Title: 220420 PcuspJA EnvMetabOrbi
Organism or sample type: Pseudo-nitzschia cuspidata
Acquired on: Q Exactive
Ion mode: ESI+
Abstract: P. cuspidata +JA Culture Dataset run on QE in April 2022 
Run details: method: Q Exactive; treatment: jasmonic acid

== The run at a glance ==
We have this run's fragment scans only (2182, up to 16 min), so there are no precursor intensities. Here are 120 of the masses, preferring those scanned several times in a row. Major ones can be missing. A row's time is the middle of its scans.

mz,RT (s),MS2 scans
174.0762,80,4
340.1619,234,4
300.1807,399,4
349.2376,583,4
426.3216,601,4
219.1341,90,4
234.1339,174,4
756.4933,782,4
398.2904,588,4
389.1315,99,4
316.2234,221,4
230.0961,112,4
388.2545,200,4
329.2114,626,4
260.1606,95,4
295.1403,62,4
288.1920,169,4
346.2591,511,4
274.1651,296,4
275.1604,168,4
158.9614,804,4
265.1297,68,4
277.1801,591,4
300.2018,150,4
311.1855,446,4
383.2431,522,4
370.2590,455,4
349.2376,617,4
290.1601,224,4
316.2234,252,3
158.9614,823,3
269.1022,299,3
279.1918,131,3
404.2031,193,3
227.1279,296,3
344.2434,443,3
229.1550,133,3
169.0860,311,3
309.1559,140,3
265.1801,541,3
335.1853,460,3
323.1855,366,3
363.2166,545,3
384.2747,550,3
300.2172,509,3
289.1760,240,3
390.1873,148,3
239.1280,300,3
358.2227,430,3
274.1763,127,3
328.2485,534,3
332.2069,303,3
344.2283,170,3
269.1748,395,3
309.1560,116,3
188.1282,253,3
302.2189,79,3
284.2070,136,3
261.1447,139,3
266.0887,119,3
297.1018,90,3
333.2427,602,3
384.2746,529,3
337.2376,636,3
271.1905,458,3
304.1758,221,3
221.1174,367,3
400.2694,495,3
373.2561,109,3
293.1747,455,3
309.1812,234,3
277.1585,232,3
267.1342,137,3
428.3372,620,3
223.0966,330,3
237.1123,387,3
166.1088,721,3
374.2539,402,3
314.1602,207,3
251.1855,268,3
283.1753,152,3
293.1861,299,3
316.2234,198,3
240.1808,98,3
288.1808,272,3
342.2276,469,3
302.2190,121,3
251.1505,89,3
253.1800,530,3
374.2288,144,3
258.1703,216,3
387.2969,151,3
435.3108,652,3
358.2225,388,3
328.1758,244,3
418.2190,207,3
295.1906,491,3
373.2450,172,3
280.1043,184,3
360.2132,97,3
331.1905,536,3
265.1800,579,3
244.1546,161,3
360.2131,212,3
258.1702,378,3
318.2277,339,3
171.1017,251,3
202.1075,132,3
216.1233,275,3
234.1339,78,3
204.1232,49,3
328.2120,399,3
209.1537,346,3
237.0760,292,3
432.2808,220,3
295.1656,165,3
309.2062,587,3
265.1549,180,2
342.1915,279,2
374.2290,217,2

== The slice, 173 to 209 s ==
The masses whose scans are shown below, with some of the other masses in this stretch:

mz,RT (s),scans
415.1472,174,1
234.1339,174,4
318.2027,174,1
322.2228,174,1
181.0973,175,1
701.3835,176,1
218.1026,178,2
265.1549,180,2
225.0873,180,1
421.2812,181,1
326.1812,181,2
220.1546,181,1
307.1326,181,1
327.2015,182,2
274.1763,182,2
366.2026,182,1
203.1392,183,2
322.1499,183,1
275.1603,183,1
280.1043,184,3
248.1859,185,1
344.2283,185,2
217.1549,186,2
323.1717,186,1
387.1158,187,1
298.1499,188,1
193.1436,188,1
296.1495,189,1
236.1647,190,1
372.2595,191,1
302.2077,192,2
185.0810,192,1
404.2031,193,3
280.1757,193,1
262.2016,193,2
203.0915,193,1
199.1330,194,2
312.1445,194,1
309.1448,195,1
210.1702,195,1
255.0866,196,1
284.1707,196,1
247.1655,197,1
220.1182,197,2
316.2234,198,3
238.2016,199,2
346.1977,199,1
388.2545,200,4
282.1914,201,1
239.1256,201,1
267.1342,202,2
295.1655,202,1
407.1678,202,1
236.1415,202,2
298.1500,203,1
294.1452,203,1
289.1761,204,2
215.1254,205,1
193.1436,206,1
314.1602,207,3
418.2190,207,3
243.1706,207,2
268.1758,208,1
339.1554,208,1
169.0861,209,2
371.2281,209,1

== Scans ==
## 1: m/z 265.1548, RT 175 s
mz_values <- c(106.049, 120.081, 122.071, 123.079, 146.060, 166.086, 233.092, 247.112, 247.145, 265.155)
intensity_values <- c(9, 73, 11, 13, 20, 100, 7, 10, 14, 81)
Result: Ion formula C14H21N2O3+; adduct and structure open. Confidence 0.99.
Peak formulas, by exact mass:
120.081 C8H10N+
146.060 C9H8NO+
166.086 C9H12NO2+ (C5H9NO lost)
247.145 C14H19N2O2+ (H2O lost)
265.155 precursor

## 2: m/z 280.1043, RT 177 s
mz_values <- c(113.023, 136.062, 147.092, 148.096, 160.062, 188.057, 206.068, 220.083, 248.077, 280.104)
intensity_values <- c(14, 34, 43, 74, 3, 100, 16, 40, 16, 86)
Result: Ion C11H14N5O4+, likely [M+H]+ of C11H13N5O4; structure open. Confidence 0.94.
Peak formulas, by exact mass:
113.023 C5H5O3+
136.062 C5H6N5+
147.092 C9H11N2+
188.057 C8H6N5O+ (C3H8O3 lost)
206.068 C8H8N5O2+ (C3H6O2 lost)
220.083 C9H10N5O2+ (C2H4O2 lost)
248.077 C10H10N5O3+ (CH4O lost)
280.104 precursor
Ranked candidates for C11H13N5O4 [M+H]+:
COC(=O)CC(Nc1ncnc2nc[nH]c12)C(=O)OC (in silico) (17%)
other (83%)

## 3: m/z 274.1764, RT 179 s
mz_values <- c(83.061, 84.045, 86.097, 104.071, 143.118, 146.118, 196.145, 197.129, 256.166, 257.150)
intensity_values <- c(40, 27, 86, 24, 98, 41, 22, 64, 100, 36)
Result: Ion C12H24N3O4+, likely [M+H]+ of C12H23N3O4; structure open. Confidence 0.95.
Peak formulas, by exact mass:
83.061 C4H7N2+
84.045 C4H6NO+
86.097 C5H12N+
104.071 C4H10NO2+
143.118 C7H15N2O+
146.118 C7H16NO2+
196.145 C10H18N3O+ (C2H6O3 lost)
197.129 C10H17N2O2+ (C2H7NO2 lost)
256.166 C12H22N3O3+ (H2O lost)
257.150 C12H21N2O4+ (NH3 lost)
Ranked candidates for C12H23N3O4 [M+H]+:
COC(=O)C(CC(C)C)NC(=O)C(N)CCC(N)=O (in silico) (18%)
other (82%)

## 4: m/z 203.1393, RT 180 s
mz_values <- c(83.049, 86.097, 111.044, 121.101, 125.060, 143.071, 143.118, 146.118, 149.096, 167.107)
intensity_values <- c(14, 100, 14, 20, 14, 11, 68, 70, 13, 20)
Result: Ion C9H19N2O3+, likely [M+H]+ of C9H18N2O3; structure open. Confidence 0.99. Likely class: Carboxylic acids and derivatives.
Peak formulas, by exact mass:
83.049 C5H7O+
86.097 C5H12N+
111.044 C6H7O2+
125.060 C7H9O2+
143.071 C7H11O3+ (C2H8N2 lost)
143.118 C7H15N2O+ (C2H4O2 lost)
146.118 C7H16NO2+ (C2H3NO lost)
Ranked candidates for C9H18N2O3 [M+H]+:
methyl (2S)-2-[(2-aminoacetyl)amino]-4-methylpentanoate, COC(=O)C(CC(C)C)NC(=O)CN (19%)
methyl (2S,3S)-2-[(2-aminoacetyl)amino]-3-methylpentanoate, CCC(C)C(NC(=O)CN)C(=O)OC (11%)
other (70%)

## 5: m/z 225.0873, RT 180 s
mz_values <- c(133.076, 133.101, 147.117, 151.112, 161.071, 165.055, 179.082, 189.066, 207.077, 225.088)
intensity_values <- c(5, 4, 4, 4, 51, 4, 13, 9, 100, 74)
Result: Ion C10H13N2O4+, likely [M+H]+ of C10H12N2O4; structure open. Confidence 0.91.
Peak formulas, by exact mass:
133.076 C8H9N2+ (C2H4O4 lost)
161.071 C9H9N2O+ (CH2O2 + H2O lost)
165.055 C9H9O3+ (CH4N2O lost)
179.082 C9H11N2O2+ (CH2O2 lost)
189.066 C10H9N2O2+ (2 H2O lost)
207.077 C10H11N2O3+ (H2O lost)
225.088 precursor
Ranked candidates for C10H12N2O4 [M+H]+:
3-[5-(2-carboxyethyl)pyrazin-2-yl]propanoic acid, O=C(O)CCc1cnc(CCC(=O)O)cn1 (23%)
other (77%)

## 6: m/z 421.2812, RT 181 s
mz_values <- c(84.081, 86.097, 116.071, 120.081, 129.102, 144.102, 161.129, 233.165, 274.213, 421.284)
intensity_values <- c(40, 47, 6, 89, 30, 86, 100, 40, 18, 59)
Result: Candidate ion formulas, none certain: C22H37N4O4+, score 0.56. Top candidate: [M+H]+ of C22H36N4O4. If C22H37N4O4+: peaks explained: 274.213 C13H28N3O3+, 233.165 C14H21N2O+, 161.129 C7H17N2O2+, 144.102 C7H14NO2+, 129.102 C6H13N2O+, 120.081 C8H10N+, 116.071 C5H10NO2+, 86.097 C5H12N+, 84.081 C5H10N+.

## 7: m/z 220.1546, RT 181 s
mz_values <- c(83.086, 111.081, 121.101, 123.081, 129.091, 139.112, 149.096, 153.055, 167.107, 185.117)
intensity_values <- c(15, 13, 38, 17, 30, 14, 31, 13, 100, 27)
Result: Ion C10H22NO4+, likely [M+NH4]+ of C10H18O4; structure open. Confidence 0.95.
Peak formulas, by exact mass:
83.086 C6H11+
111.081 C7H11O+
129.091 C7H13O2+ (C3H9NO2 lost)
139.112 C9H15O+
149.096 C10H13O+
167.107 C10H15O2+ (2 H2O + NH3 lost)
185.117 C10H17O3+ (H2O + NH3 lost)

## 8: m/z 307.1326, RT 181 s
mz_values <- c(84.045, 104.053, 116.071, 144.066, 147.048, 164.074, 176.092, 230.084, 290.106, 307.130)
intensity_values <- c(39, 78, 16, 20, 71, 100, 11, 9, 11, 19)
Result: Ion C12H23N2O5S+, likely [M+H]+ of C12H22N2O5S; structure open. Confidence 0.98.
Peak formulas, by exact mass:
84.045 C4H6NO+
104.053 C4H10NS+
116.071 C5H10NO2+
144.066 C6H10NO3+
147.048 C6H11O2S+
164.074 C6H14NO2S+
176.092 C7H14NO4+
230.084 C10H16NO3S+ (C2H7NO2 lost)
290.106 C12H20NO5S+ (NH3 lost)
307.130 precursor
Ranked candidates for C12H22N2O5S [M+H]+:
COC(=O)C(N)CCC(=O)NC(CCSC)C(=O)OC (in silico) (21%)
other (79%)

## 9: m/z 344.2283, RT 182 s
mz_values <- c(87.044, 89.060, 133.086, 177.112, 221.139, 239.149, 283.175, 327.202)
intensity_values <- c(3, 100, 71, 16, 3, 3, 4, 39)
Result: C14H30O8, seen as [M+NH4]+; assigned to heptaethylene glycol, OCCOCCOCCOCCOCCOCCOCCO. Confidence 0.96.
Peak formulas, by exact mass:
89.060 C4H9O2+
177.112 C8H17O4+
327.202 C14H31O8+ (NH3 lost)
Ranked candidates for C14H30O8 [M+NH4]+:
heptaethylene glycol, OCCOCCOCCOCCOCCOCCOCCO (96%)
other (4%)

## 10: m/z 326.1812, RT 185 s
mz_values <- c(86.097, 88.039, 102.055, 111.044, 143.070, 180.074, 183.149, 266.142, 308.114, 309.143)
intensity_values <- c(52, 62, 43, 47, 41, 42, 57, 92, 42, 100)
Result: Small ions: 111.044 C6H7O2+, 102.055 C4H8NO2+, 88.039 C3H6NO2+, 86.097 C5H12N+. Possible markers: 86.097 (leucine or isoleucine immonium).

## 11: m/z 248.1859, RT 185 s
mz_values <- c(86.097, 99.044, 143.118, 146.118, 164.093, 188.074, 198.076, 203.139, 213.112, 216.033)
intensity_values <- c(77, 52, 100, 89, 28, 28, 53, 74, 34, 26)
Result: Tentative composition C12H26NO4+.

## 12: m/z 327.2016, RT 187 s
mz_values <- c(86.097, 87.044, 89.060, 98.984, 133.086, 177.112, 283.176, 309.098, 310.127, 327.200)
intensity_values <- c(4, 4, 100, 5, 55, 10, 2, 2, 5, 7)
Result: Elutes with scan 9, and together they fit one molecule, C14H30O8, as [M+NH4]+ there and [M+H]+ here. [M+H]+ of C14H30O8; a weak lead is heptaethylene glycol, OCCOCCOCCOCCOCCOCCOCCO or something close to it. Confidence 0.68.
Peak formulas, by exact mass:
89.060 C4H9O2+
177.112 C8H17O4+
327.200 precursor
Ranked candidates for C14H30O8 [M+H]+:
heptaethylene glycol, OCCOCCOCCOCCOCCOCCOCCO (13%)
other (87%)

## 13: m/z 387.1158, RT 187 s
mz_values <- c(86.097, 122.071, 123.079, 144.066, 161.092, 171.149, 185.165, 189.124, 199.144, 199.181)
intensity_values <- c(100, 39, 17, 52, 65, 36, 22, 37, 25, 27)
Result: Small ions: 171.149 C9H19N2O+, 161.092 C6H13N2O3+, 144.066 C6H10NO3+, 122.071 C6H8N3+, 86.097 C5H12N+. Possible markers: 86.097 (leucine or isoleucine immonium). Candidate ion formulas, none certain: C15H23N4O4S2+, score 0.46.

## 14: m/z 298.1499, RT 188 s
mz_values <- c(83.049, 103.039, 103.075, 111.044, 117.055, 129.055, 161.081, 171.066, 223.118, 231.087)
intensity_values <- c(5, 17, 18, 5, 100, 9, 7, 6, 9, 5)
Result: Tentatively COC(=O)COCCOCCOCCOCC(=O)O (C11H20O8, [M+NH4]+). Confidence 0.55. Likely class: Carboxylic acids and derivatives.
Peak formulas, by exact mass:
83.049 C5H7O+
103.039 C4H7O3+
103.075 C5H11O2+
111.044 C6H7O2+
117.055 C5H9O3+
129.055 C6H9O3+
161.081 C7H13O4+
171.066 C8H11O4+
223.118 C9H19O6+ (C2H5NO2 lost)
231.087 C10H15O6+
Ranked candidates for C11H20O8 [M+NH4]+:
COC(=O)COCCOCCOCCOCC(=O)O (55%)
other (45%)

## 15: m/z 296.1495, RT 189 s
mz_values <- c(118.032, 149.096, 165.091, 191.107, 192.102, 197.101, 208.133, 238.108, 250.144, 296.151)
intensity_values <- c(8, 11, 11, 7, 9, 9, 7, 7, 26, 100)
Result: Ion C15H22NO5+, likely [M+H]+ of C15H21NO5; structure open. Confidence 0.84.
Peak formulas, by exact mass:
149.096 C10H13O+
165.091 C10H13O2+
191.107 C12H15O2+
192.102 C11H14NO2+
208.133 C12H18NO2+ (C3H4O3 lost)
238.108 C12H16NO4+ (C3H6O lost)
250.144 C14H20NO3+ (CH2O2 lost)
296.151 precursor

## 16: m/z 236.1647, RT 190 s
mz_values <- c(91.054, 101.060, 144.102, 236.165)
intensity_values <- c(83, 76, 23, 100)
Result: Ion formula C14H22NO2+; adduct and structure open. Confidence 0.99.
Peak formulas, by exact mass:
91.054 C7H7+
101.060 C5H9O2+
144.102 C7H14NO2+ (C7H8 lost)
236.165 precursor
Ranked candidates:
benzyl-(4-methoxy-4-oxobutyl)-dimethylazanium, COC(=O)CCC[N+](C)(C)Cc1ccccc1 as [M]+ (24%)
5-(1-phenylpropan-2-ylamino)pentanoic acid, CC(Cc1ccccc1)NCCCCC(=O)O as [M+H]+ (5%)
other (71%)

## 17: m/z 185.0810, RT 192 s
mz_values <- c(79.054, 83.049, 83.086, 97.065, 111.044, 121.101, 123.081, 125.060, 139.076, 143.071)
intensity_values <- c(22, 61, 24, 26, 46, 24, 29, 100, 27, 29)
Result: Ion formula C9H13O4+; adduct and structure open. Confidence 1.00.
Peak formulas, by exact mass:
79.054 C6H7+
83.049 C5H7O+
83.086 C6H11+
97.065 C6H9O+ (C3H4O3 lost)
111.044 C6H7O2+ (C3H6O2 lost)
125.060 C7H9O2+ (C2H4O2 lost)
139.076 C8H11O2+ (CH2O2 lost)
143.071 C7H11O3+ (C2H2O lost)

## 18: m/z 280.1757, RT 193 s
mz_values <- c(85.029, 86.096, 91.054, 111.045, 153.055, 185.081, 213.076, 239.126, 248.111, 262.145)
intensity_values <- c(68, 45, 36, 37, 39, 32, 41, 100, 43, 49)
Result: Small ions: 86.096 C5H12N+. Possible markers: 86.096 (leucine or isoleucine immonium).

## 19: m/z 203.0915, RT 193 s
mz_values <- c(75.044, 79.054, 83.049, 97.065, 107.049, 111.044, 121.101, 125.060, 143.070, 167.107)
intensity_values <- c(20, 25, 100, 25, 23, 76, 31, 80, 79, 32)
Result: Ion formula C9H15O5+; adduct and structure open. Confidence 0.99.
Peak formulas, by exact mass:
75.044 C3H7O2+
79.054 C6H7+
83.049 C5H7O+
97.065 C6H9O+
107.049 C7H7O+
111.044 C6H7O2+ (C3H8O3 lost)
125.060 C7H9O2+ (C2H6O3 lost)
143.070 C7H11O3+ (C2H4O2 lost)

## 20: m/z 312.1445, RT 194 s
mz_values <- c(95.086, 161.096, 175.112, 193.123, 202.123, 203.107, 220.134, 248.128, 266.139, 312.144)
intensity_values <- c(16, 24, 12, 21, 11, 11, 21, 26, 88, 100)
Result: [M+H]+, C15H21NO6, CC(=CC=CC(C)C(=O)O)C1CNC(C(=O)O)C1CC(=O)O, 3-Pyrrolidineacetic acid, 2-carboxy-4-[(1Z,3E,5R)-5-carboxy-1-methyl-1,3-hexadien-1-yl]-, (2S,3S,4S)- [level 2].
Peak formulas, by exact mass:
95.086 C7H11+
161.096 C11H13O+
175.112 C12H15O+
193.123 C12H17O2+
202.123 C13H16NO+
203.107 C13H15O2+
220.134 C13H18NO2+ (C2H4O4 lost)
248.128 C14H18NO3+ (CH2O2 + H2O lost)
266.139 C14H20NO4+ (CH2O2 lost)
312.144 precursor

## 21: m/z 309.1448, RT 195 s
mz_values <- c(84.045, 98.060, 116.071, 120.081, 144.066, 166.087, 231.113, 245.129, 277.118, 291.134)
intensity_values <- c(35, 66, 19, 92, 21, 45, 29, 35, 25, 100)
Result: Ion C15H21N2O5+, likely [M+H]+ of C15H20N2O5; structure open. Confidence 0.99.
Peak formulas, by exact mass:
84.045 C4H6NO+
98.060 C5H8NO+
116.071 C5H10NO2+
120.081 C8H10N+
144.066 C6H10NO3+
166.087 C9H12NO2+
231.113 C13H15N2O2+ (C2H6O3 lost)
245.129 C14H17N2O2+ (CH2O2 + H2O lost)
277.118 C14H17N2O4+ (CH4O lost)
291.134 C15H19N2O4+ (H2O lost)

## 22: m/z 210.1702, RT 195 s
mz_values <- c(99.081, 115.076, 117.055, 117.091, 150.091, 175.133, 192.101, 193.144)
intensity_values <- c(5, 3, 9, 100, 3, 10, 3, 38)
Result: Ion C9H24NO4+, likely [M+NH4]+ of C9H20O4; structure open. Confidence 0.98.
Peak formulas, by exact mass:
99.081 C6H11O+
117.091 C6H13O2+
175.133 C9H19O3+ (H2O + NH3 lost)
193.144 C9H21O4+ (NH3 lost)
Ranked candidates for C9H20O4 [M+NH4]+:
1-[2-(2-hydroxypropoxy)propoxy]propan-2-ol, CC(O)COCC(C)OCC(C)O (12%)
3-[3-(3-hydroxypropoxy)propoxy]propan-1-ol, OCCCOCCCOCCCO (8%)
other (80%)

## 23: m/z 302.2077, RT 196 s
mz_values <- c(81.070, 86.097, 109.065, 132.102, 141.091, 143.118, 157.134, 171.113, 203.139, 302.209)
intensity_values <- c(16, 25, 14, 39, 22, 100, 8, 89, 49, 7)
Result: Ion C14H28N3O4+, likely [M+H]+ of C14H27N3O4; structure open. Confidence 0.92.
Peak formulas, by exact mass:
81.070 C6H9+
86.097 C5H12N+
109.065 C7H9O+
132.102 C6H14NO2+
141.091 C8H13O2+
143.118 C7H15N2O+
157.134 C8H17N2O+
171.113 C8H15N2O2+
203.139 C9H19N2O3+ (C5H9NO lost)
302.209 precursor
Ranked candidates for C14H27N3O4 [M+H]+:
Ala-Val-Leu, CC(C)CC(NC(=O)C(NC(=O)C(C)N)C(C)C)C(=O)O (9%)
Ala-Val-Ile, CCC(C)C(NC(=O)C(NC(=O)C(C)N)C(C)C)C(=O)O (6%)
other (85%)

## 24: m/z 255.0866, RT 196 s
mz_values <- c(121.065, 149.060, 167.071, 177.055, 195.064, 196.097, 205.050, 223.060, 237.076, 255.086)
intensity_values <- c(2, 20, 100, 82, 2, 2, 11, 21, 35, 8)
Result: Ion C12H15O6+, likely [M+H]+ of C12H14O6; structure open. Confidence 0.92.
Peak formulas, by exact mass:
149.060 C9H9O2+
167.071 C9H11O3+ (C3H4O3 lost)
177.055 C10H9O3+ (C2H6O3 lost)
205.050 C11H9O4+
223.060 C11H11O5+ (CH4O lost)
237.076 C12H13O5+ (H2O lost)
255.086 precursor
Ranked candidates for C12H14O6 [M+H]+:
COC(=O)C1=COC(O)C2C(C(=O)OC)=CCC12 (in silico) (8%)
COC(=O)C1=COC(=O)C2C1C(C)C(=O)C2(C)O (6%)
dimethyl 2,5-dioxobicyclo[2.2.2]octane-1,4-dicarboxylate, COC(=O)C12CCC(C(=O)OC)(CC1=O)C(=O)C2 (5%)
COC1=C(OC)C(=O)C(CCC(=O)O)=C(C)C1=O (4%)
other (77%)

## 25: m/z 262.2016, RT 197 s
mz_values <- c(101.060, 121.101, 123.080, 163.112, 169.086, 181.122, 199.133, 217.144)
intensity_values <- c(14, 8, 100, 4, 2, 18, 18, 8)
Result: Ion formula C13H28NO4+; adduct and structure open. Confidence 0.98.
Peak formulas, by exact mass:
101.060 C5H9O2+
163.112 C11H15O+
181.122 C11H17O2+
199.133 C11H19O3+
217.144 C11H21O4+ (C2H7N lost)

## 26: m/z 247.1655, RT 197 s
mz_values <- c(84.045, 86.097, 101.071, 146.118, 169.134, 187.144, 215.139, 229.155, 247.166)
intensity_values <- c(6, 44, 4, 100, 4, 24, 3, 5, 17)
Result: Ion C11H23N2O4+, likely [M+H]+ of C11H22N2O4; structure open. Confidence 0.99. Likely class: Carboxylic acids and derivatives.
Peak formulas, by exact mass:
84.045 C4H6NO+
86.097 C5H12N+
146.118 C7H16NO2+
169.134 C9H17N2O+ (C2H6O3 lost)
187.144 C9H19N2O2+ (C2H4O2 lost)
229.155 C11H21N2O3+ (H2O lost)
247.166 precursor
Ranked candidates for C11H22N2O4 [M+H]+:
CCC(C)C(NC(=O)C(N)C(C)O)C(=O)OC (in silico) (7%)
COC(=O)C(CC(C)C)NC(=O)C(N)C(C)O (in silico) (6%)
other (87%)

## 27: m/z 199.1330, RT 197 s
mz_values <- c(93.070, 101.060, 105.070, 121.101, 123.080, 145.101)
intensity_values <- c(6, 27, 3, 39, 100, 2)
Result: Ion formula C11H19O3+; adduct and structure open. Confidence 1.00.
Peak formulas, by exact mass:
93.070 C7H9+
101.060 C5H9O2+ (C6H10O lost)

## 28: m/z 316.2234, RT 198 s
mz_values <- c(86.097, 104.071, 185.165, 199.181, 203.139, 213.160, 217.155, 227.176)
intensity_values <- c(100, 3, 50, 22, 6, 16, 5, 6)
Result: Ion C15H30N3O4+, likely [M+H]+ of C15H29N3O4; structure open. Confidence 0.99.
Peak formulas, by exact mass:
86.097 C5H12N+
185.165 C10H21N2O+
199.181 C11H23N2O+
203.139 C9H19N2O3+
213.160 C11H21N2O2+
217.155 C10H21N2O3+ (C5H9NO lost)
227.176 C12H23N2O2+ (C3H7NO2 lost)

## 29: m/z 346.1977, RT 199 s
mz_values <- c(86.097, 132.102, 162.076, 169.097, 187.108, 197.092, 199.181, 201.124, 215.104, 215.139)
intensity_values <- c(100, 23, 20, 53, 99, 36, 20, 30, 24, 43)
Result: Ion C15H28N3O6+, likely [M+H]+ of C15H27N3O6; structure open. Confidence 0.99.
Peak formulas, by exact mass:
86.097 C5H12N+
132.102 C6H14NO2+
162.076 C6H12NO4+
169.097 C8H13N2O2+
187.108 C8H15N2O3+
197.092 C9H13N2O3+
199.181 C11H23N2O+
201.124 C9H17N2O3+
215.104 C9H15N2O4+
215.139 C10H19N2O3+

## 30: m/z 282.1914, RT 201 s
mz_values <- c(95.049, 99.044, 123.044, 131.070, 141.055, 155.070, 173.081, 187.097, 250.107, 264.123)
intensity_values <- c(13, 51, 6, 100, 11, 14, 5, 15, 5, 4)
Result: Tentative composition C12H28NO6+. Confidence 0.66.
Peak formulas, by exact mass:
95.049 C6H7O+
99.044 C5H7O2+
123.044 C7H7O2+
131.070 C6H11O3+
141.055 C7H9O3+
155.070 C8H11O3+
187.097 C9H15O4+

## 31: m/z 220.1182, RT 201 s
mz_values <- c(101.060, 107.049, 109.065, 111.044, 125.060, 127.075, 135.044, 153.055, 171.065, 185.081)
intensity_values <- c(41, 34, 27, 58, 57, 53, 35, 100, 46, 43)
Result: Ion C9H18NO5+, likely [M+NH4]+ of C9H14O5; structure open. Confidence 0.96.
Peak formulas, by exact mass:
101.060 C5H9O2+
107.049 C7H7O+
109.065 C7H9O+
111.044 C6H7O2+
125.060 C7H9O2+
127.075 C7H11O2+ (C2H7NO3 lost)
135.044 C8H7O2+
153.055 C8H9O3+
171.065 C8H11O4+
185.081 C9H13O4+ (H2O + NH3 lost)

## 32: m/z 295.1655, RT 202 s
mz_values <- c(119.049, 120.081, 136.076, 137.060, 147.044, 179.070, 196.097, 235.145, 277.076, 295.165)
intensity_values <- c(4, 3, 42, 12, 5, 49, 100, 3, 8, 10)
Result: Ion C15H23N2O4+, likely [M+H]+ of C15H22N2O4; structure open. Confidence 0.97. Likely class: Carboxylic acids and derivatives.
Peak formulas, by exact mass:
119.049 C8H7O+
136.076 C8H10NO+
137.060 C8H9O2+
147.044 C9H7O2+
179.070 C10H11O3+
196.097 C10H14NO3+ (C5H9NO lost)
295.165 precursor
Ranked candidates for C15H22N2O4 [M+H]+:
COC(=O)C(Cc1ccc(O)cc1)NC(=O)C(N)C(C)C (18%)
other (82%)

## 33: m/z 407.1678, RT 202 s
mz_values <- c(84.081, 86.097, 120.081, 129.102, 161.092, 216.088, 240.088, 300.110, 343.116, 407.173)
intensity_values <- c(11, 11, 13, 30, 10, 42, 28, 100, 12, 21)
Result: Candidate ion formulas, none certain: C17H23N6O6+, score 0.53. Top candidate: [M+H]+ of C17H22N6O6. If C17H23N6O6+: assigned product ions: 343.116 C15H15N6O4+, 300.110 C14H14N5O3+, 240.088 C12H10N5O+, 216.088 C10H10N5O+, 161.092 C6H13N2O3+, 129.102 C6H13N2O+, 120.081 C8H10N+, 86.097 C5H12N+, 84.081 C5H10N+.

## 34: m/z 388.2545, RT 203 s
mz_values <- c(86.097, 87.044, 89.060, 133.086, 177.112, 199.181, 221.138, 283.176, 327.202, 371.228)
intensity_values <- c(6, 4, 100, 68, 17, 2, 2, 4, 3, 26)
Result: C16H34O9, seen as [M+NH4]+; assigned to Octaethylene glycol, OCCOCCOCCOCCOCCOCCOCCOCCO. Confidence 0.91. Likely class: Organooxygen compounds.
Peak formulas, by exact mass:
89.060 C4H9O2+
177.112 C8H17O4+
371.228 C16H35O9+ (NH3 lost)
Ranked candidates for C16H34O9 [M+NH4]+:
Octaethylene glycol, OCCOCCOCCOCCOCCOCCOCCOCCO (91%)
other (9%)

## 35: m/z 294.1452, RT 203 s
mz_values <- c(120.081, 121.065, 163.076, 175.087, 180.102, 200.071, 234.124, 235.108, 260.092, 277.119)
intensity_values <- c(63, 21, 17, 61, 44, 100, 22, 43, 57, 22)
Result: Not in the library, but it fragments like asparaginyl-phenylalanine (NC(=O)CC(N)C(=O)NC(Cc1ccccc1)C(=O)O) offset by +14.0157 = +CH2. (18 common, 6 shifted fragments) That gives C14H19N3O4 ([M+H]+). Suggests one more CH2 (methylated form or homolog).
Peak formulas, by exact mass:
120.081 C8H10N+
121.065 C8H9O+
163.076 C10H11O2+
175.087 C10H11N2O+
180.102 C10H14NO2+
200.071 C12H10NO2+
234.124 C12H16N3O2+ (C2H4O2 lost)
235.108 C12H15N2O3+ (C2H5NO lost)
277.119 C14H17N2O4+ (NH3 lost)

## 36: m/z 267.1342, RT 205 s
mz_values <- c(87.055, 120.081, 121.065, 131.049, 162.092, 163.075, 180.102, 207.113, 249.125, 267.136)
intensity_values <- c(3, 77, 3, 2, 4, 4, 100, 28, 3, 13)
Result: Level 3: related to the [M+H]+ ion of 3-hydroxypentanoyl phenylalanine, CCC(O)CC(=O)NC(Cc1ccccc1)C(=O)O, with +N -CH (+0.9952 Da). 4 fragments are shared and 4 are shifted. Formula C13H18N2O4, [M+H]+. The scaffold is a hypothesis.
Peak formulas, by exact mass:
120.081 C8H10N+
121.065 C8H9O+
131.049 C9H7O+
163.075 C10H11O2+
180.102 C10H14NO2+ (C3H5NO2 lost)
207.113 C11H15N2O2+ (C2H4O2 lost)
267.136 precursor

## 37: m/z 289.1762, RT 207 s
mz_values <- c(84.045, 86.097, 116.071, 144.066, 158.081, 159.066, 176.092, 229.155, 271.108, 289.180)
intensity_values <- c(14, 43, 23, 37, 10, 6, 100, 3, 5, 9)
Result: Ion C13H25N2O5+, likely [M+H]+ of C13H24N2O5; structure open. Confidence 1.00.
Peak formulas, by exact mass:
84.045 C4H6NO+
86.097 C5H12N+
116.071 C5H10NO2+
144.066 C6H10NO3+
158.081 C7H12NO3+
159.066 C7H11O4+
176.092 C7H14NO4+

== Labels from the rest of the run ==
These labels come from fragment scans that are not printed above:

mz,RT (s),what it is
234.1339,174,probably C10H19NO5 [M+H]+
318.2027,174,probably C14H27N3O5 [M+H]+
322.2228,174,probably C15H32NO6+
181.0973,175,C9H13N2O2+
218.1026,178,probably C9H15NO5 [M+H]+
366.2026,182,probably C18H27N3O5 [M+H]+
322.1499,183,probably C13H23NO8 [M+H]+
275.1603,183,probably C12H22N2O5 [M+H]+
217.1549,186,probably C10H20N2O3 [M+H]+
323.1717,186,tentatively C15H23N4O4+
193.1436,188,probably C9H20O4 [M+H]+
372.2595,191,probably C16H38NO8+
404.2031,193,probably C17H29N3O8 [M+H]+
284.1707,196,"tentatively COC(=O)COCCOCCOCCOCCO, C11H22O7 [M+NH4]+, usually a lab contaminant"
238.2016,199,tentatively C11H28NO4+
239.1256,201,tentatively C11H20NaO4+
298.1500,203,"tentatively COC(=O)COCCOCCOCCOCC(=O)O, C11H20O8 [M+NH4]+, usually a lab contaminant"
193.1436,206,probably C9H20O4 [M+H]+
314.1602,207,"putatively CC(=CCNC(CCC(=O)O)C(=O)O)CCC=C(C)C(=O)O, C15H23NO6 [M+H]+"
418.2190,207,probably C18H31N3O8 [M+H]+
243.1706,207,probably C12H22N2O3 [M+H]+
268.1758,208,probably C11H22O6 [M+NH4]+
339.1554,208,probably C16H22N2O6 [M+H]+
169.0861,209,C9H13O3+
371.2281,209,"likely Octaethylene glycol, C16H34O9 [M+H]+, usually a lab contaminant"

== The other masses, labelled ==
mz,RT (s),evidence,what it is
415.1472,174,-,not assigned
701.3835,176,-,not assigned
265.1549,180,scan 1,C14H21N2O3+
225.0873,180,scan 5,probably C10H12N2O4 [M+H]+
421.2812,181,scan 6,not assigned
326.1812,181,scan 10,not assigned
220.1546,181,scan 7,probably C10H18O4 [M+NH4]+
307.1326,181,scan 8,probably C12H22N2O5S [M+H]+
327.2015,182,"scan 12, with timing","probably [M+H]+ of the molecule that gives 344.2283 (heptaethylene glycol), usually a lab contaminant"
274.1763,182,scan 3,probably C12H23N3O4 [M+H]+
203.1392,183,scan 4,probably C9H18N2O3 [M+H]+
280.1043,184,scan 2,probably C11H13N5O4 [M+H]+
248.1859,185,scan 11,tentatively C12H26NO4+
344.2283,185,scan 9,"heptaethylene glycol, C14H30O8 [M+NH4]+, usually a lab contaminant"
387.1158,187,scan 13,not assigned
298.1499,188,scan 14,"tentatively COC(=O)COCCOCCOCCOCC(=O)O, C11H20O8 [M+NH4]+, usually a lab contaminant"
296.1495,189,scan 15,probably C15H21NO5 [M+H]+
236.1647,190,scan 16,C14H22NO2+
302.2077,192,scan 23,probably C14H27N3O4 [M+H]+
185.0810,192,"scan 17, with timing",probably [M+H-H2O]+ of the molecule that gives 220.1182 (C9H14O5)
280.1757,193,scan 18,not assigned
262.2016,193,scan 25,C13H28NO4+
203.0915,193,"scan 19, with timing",probably [M+H]+ of the molecule that gives 220.1182 (C9H14O5)
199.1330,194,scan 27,C11H19O3+
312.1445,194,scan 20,"putatively 3-Pyrrolidineacetic acid, 2-carboxy-4-[(1Z,3E,5R)-5-carboxy-1-methyl-1,3-hexadien-1-yl]-, (2S,3S,4S)-, C15H21NO6 [M+H]+"
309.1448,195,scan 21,probably C15H20N2O5 [M+H]+
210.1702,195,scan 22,probably C9H20O4 [M+NH4]+
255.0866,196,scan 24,probably C12H14O6 [M+H]+
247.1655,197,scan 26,probably C11H22N2O4 [M+H]+
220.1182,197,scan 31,probably C9H14O5 [M+NH4]+
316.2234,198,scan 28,probably C15H29N3O4 [M+H]+
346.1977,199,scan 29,probably C15H27N3O6 [M+H]+
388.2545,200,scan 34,"Octaethylene glycol, C16H34O9 [M+NH4]+, usually a lab contaminant"
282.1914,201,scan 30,tentatively C12H28NO6+
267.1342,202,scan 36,probably C13H18N2O4 [M+H]+
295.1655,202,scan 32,probably C15H22N2O4 [M+H]+
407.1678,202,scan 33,not assigned
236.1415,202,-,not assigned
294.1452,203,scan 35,probably C14H19N3O4 [M+H]+
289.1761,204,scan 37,probably C13H24N2O5 [M+H]+
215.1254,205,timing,probably [M+Na]+ of the molecule that gives 193.1436 (C9H20O4)

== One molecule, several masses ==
- At 185 s, 2 masses probably come from one molecule, heptaethylene glycol (C14H30O8), usually a lab contaminant: 344.2283 [M+NH4]+ and 327.2015 [M+H]+.
- At 197 s, 3 masses probably come from one molecule, C9H14O5: 220.1182 [M+NH4]+, 203.0915 [M+H]+ and 185.0810 [M+H-H2O]+.
- At 206 s, 2 masses probably come from one molecule, C9H20O4: 193.1436 [M+H]+ and 215.1254 [M+Na]+.